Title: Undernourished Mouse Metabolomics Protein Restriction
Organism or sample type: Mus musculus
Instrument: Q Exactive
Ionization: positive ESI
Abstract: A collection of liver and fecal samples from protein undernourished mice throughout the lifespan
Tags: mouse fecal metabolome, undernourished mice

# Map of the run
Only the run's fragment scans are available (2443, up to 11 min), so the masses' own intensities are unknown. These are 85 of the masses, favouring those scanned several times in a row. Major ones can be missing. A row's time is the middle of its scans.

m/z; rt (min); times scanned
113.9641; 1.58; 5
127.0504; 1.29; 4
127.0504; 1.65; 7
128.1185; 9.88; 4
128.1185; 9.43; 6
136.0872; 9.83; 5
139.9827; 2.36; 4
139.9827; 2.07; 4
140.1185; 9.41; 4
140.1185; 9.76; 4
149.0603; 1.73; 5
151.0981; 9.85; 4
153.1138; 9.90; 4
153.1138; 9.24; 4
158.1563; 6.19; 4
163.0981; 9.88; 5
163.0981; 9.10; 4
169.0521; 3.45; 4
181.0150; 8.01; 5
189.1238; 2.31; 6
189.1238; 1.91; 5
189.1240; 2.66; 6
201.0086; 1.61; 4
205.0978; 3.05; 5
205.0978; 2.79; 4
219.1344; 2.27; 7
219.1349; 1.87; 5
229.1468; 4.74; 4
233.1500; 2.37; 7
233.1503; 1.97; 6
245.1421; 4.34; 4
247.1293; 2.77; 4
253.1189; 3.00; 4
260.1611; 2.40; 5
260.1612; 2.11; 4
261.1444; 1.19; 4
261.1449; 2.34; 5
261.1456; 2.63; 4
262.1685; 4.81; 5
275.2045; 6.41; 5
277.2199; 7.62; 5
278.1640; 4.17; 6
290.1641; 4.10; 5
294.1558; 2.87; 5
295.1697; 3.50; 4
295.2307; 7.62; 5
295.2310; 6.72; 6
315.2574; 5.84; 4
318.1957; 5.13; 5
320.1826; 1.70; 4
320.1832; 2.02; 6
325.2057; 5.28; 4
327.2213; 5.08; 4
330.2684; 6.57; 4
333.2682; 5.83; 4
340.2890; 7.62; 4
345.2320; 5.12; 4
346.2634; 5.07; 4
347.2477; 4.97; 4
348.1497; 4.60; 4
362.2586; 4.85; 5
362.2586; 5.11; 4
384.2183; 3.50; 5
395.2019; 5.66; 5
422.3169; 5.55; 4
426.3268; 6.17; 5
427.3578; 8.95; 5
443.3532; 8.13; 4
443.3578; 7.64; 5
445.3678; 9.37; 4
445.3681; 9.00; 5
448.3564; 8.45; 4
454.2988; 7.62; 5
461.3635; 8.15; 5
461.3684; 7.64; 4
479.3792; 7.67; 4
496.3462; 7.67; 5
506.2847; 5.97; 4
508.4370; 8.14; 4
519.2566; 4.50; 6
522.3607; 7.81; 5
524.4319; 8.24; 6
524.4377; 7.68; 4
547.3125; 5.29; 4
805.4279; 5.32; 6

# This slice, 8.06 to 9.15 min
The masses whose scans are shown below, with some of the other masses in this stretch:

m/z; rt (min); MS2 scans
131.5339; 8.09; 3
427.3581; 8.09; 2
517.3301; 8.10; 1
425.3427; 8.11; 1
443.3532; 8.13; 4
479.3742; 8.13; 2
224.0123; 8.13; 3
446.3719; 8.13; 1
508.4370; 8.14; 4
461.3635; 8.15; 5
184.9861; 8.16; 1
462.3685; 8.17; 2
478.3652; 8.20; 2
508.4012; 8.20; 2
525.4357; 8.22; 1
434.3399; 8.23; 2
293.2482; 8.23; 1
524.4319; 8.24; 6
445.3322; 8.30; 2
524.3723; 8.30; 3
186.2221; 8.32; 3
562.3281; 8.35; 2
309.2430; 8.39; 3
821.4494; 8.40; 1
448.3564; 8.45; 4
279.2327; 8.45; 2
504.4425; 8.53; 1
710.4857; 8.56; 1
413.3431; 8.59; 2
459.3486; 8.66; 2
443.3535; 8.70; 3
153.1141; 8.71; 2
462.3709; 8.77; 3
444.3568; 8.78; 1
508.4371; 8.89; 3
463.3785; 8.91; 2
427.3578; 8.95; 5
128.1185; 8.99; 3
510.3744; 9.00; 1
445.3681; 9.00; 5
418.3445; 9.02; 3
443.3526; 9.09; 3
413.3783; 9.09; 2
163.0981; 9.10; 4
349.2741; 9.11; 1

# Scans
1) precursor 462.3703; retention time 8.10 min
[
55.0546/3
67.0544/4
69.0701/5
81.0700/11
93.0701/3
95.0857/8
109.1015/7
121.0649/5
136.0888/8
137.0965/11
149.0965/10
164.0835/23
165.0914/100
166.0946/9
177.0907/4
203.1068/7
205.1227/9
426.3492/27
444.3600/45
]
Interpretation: Mass differences fit H2O to 444.3600, 2 H2O to 426.3492. Ranked ion formulas (unconfirmed): C27H48N3O3+ 0.77; C25H53NO4P+ 0.22. If right, neutral C27H47N3O3, [M+H]+. Under C27H48N3O3+: assigned ions: 444.3600 C27H46N3O2+, 426.3492 C27H44N3O+, 165.0914 C10H13O2+. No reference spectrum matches.

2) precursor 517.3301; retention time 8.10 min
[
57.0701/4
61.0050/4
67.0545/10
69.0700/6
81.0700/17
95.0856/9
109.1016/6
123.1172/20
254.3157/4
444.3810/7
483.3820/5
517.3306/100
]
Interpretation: [M+K]+ of C29H50O5; a weak lead is Cc1c(C)c2c(c(C)c1O)CCC(C)(CCCC(C)CCCC(C)(O)CCC(O)C(C)(C)O)O2 or something close to it. Likely class: Prenol lipids. This ion alone may not settle the call.

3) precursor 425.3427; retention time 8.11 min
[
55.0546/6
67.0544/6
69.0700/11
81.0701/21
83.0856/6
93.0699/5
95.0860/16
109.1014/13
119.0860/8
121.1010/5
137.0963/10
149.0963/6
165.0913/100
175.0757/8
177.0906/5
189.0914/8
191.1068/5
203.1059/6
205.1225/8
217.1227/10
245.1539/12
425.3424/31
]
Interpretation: Peaks explained: 165.0913 C10H13O2+, 81.0701 C6H9+. [M+H]+ of C29H44O2; a weak lead is alpha-Tocotrienol, CC(C)=CCCC(C)=CCCC(C)=CCCC1(C)CCc2c(C)c(O)c(C)c(C)c2O1 or something close to it. Likely class: Prenol lipids.
Possible structures for C29H44O2 [M+H]+ (probability): alpha-Tocotrienol, CC(C)=CCCC(C)=CCCC(C)=CCCC1(C)CCc2c(C)c(O)c(C)c(C)c2O1, p=0.38; C=CC(=C(C)CCC=C(C)CCCC(C)C)C1(C)CCc2c(C)c(O)c(C)c(C)c2O1, p=0.03; not listed, p=0.59

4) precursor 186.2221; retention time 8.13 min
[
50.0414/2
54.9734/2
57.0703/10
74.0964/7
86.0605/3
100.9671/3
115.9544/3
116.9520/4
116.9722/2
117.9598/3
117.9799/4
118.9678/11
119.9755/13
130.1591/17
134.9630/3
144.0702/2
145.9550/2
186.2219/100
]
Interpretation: Mass differences fit C4H8 to 130.1591. Ion formula C12H28N+; adduct and structure open.

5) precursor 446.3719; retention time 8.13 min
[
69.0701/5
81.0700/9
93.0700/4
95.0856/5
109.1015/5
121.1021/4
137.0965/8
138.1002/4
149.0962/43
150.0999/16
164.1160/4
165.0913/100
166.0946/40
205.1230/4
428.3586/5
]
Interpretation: C29H49O3+; most likely C29H48O3 as [M+H]+. No structure assigned. The selected precursor is its M+1 isotope peak.

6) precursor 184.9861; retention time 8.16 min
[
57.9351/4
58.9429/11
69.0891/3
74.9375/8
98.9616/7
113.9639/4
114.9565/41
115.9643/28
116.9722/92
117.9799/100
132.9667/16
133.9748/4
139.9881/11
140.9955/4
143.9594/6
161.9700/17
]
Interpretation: Likely inorganic or metal-containing ion.

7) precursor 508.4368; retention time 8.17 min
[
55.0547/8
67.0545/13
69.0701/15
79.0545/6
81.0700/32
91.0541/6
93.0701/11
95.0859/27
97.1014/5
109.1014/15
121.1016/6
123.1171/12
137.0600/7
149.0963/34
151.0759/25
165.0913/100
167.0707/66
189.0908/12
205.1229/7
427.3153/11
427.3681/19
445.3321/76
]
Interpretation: C31H58NO4+; most likely C31H54O4 as [M+NH4]+. No structure assigned. A better scan would help confirm this.

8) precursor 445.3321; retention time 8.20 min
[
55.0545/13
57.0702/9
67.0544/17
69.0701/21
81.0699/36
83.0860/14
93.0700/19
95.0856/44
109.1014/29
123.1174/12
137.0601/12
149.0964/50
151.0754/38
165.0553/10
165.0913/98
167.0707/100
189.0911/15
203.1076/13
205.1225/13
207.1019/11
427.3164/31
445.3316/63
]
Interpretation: Tentative composition C28H45O4+. A better scan would help confirm this.

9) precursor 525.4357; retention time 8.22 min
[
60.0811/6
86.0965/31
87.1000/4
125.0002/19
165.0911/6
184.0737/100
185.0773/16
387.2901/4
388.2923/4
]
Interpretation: Low-mass fragments fit 86.0965 C5H12N+, 60.0811 C3H10N+. Formula: undetermined. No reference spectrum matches.

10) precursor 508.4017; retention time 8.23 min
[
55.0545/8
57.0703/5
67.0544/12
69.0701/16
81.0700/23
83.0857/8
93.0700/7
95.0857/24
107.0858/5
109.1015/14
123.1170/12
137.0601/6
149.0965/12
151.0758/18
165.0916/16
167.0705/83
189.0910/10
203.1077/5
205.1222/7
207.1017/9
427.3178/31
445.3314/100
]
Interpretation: Assigned product ions: 445.3314 C28H45O4+, 167.0705 C9H11O3+, 95.0857 C7H11+, 81.0700 C6H9+. C30H54NO5+; most likely C30H50O5 as [M+NH4]+. No structure assigned.

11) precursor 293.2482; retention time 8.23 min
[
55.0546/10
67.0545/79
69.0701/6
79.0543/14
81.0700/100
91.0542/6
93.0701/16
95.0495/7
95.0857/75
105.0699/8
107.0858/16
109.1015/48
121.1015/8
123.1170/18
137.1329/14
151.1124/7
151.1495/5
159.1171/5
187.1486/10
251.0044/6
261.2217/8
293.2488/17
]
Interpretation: Fragment formulas: 123.1170 C9H15+, 109.1015 C8H13+, 95.0857 C7H11+, 93.0701 C7H9+, 81.0700 C6H9+, 67.0545 C5H7+. Tentatively the lipid FA 18:3 methyl ester (C19H32O2, [M+H]+).

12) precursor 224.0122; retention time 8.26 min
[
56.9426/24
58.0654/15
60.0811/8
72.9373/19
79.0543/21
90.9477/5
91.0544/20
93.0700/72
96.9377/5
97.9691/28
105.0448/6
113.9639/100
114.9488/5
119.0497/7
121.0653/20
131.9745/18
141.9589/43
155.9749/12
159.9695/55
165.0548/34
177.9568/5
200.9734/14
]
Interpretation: Likely inorganic or metal-containing ion.

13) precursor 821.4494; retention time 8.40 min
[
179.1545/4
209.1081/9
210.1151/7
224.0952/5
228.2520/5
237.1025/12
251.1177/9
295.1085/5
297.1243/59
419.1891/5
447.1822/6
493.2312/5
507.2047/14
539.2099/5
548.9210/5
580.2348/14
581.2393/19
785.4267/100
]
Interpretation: Mass differences fit 2 H2O to 785.4267. Assigned product ions: 785.4267 C48H57N4O6+, 581.2393 C33H33N4O6+, 580.2348 C35H34NO7+, 297.1243 C17H17N2O3+. C48H61N4O8+; most likely C48H60N4O8 as [M+H]+. No structure assigned.

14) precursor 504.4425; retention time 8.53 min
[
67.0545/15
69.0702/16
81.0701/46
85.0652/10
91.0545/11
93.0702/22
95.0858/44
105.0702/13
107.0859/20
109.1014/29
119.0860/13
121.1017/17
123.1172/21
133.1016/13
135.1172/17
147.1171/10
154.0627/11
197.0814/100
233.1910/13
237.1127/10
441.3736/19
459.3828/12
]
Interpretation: Mass differences fit C2H7N to 459.3828. Low-mass fragments fit 123.1172 C9H15+, 109.1014 C8H13+, 95.0858 C7H11+, 93.0702 C7H9+, 81.0701 C6H9+. Formula: undetermined. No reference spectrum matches.

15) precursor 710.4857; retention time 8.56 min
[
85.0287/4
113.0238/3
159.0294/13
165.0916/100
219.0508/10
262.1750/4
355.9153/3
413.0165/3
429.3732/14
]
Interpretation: Ranked ion formulas (unconfirmed): C39H68NO10+ 0.40. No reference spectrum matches.

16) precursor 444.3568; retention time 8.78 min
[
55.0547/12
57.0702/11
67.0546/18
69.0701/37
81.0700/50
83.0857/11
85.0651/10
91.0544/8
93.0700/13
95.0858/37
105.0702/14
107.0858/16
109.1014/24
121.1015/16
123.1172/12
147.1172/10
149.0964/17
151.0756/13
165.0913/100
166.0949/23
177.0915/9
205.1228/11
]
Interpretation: Tentative composition C29H47O3+. The selected precursor is its M+1 isotope peak.

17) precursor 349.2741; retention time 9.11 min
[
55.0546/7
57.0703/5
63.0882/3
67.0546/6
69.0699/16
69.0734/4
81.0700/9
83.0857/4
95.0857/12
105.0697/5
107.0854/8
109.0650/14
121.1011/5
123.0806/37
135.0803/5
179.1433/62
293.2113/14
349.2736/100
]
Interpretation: Mass differences fit C4H8 to 293.2113. Assigned ions: 293.2113 C18H29O3+, 179.1433 C12H19O+, 123.0806 C8H11O+, 109.0650 C7H9O+, 95.0857 C7H11+, 69.0699 C5H9+. [M+H]+ of C22H36O3; a weak lead is 12,15-Epoxy-13,14-dimethyleicosa-10,12,14-trienoic acid, CCCCCc1oc(C=CCCCCCCCCC(=O)O)c(C)c1C or something close to it. Likely class: Fatty Acyls.

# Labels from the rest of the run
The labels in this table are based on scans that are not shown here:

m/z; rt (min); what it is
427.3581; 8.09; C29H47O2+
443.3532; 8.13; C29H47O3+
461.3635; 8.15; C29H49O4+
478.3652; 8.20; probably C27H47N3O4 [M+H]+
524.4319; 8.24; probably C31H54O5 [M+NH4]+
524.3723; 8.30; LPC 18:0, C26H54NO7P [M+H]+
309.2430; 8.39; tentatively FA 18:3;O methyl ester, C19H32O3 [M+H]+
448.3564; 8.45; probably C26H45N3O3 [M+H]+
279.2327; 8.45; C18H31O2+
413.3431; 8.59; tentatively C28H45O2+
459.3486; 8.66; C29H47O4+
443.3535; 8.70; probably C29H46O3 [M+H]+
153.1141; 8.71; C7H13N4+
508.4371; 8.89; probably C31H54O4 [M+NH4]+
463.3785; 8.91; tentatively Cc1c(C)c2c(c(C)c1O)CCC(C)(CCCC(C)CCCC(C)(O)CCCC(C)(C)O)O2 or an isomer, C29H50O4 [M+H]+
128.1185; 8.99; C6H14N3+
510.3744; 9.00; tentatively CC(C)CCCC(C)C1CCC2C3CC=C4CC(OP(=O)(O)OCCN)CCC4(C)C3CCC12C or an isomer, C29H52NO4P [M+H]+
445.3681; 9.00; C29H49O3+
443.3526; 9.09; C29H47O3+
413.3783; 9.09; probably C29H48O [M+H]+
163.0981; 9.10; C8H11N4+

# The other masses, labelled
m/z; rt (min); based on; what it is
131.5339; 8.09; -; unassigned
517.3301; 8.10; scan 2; tentatively Cc1c(C)c2c(c(C)c1O)CCC(C)(CCCC(C)CCCC(C)(O)CCC(O)C(C)(C)O)O2 or an isomer, C29H50O5 [M+K]+
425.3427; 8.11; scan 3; tentatively alpha-Tocotrienol or an isomer, C29H44O2 [M+H]+
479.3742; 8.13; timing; probably [M+H]+ of the molecule that gives 517.3301 (C29H50O5)
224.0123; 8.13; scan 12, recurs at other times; probably an inorganic or metal-containing ion (perhaps background, or a peak's tail)
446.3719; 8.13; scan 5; perhaps an isotope peak of C29H49O3+
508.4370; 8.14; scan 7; probably C31H54O4 [M+NH4]+
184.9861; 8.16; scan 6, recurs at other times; probably an inorganic or metal-containing ion (perhaps background, or a peak's tail)
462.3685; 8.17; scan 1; unassigned
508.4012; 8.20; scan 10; probably C30H50O5 [M+NH4]+
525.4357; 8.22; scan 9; unassigned
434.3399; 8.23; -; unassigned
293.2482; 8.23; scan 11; tentatively FA 18:3 methyl ester, C19H32O2 [M+H]+
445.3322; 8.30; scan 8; tentatively C28H45O4+
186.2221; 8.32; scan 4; probably C12H28N+
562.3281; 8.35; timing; probably [M+K]+ of the molecule that gives 524.3723 (LPC 18:0)
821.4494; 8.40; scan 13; probably C48H60N4O8 [M+H]+
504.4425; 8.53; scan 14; unassigned
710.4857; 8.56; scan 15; unassigned
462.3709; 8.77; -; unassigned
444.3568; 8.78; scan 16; perhaps an isotope peak of C29H47O3+
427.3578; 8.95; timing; probably [M+H-2H2O]+ of the molecule that gives 463.3785 (C29H50O4)
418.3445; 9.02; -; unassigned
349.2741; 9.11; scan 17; tentatively 12,15-Epoxy-13,14-dimethyleicosa-10,12,14-trienoic acid or an isomer, C22H36O3 [M+H]+

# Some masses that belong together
- At 8.10 min, 2 masses probably come from one molecule, tentatively Cc1c(C)c2c(c(C)c1O)CCC(C)(CCCC(C)CCCC(C)(O)CCC(O)C(C)(C)O)O2 or an isomer (C29H50O5): 517.3301 [M+K]+ and 479.3742 [M+H]+.
- At 8.30 min, 2 masses probably come from one molecule, LPC 18:0 (C26H54NO7P): 524.3723 [M+H]+ and 562.3281 [M+K]+.
- At 8.91 min, 2 masses probably come from one molecule, tentatively Cc1c(C)c2c(c(C)c1O)CCC(C)(CCCC(C)CCCC(C)(O)CCCC(C)(C)O)O2 or an isomer (C29H50O4): 463.3785 [M+H]+ and 427.3578 [M+H-2H2O]+.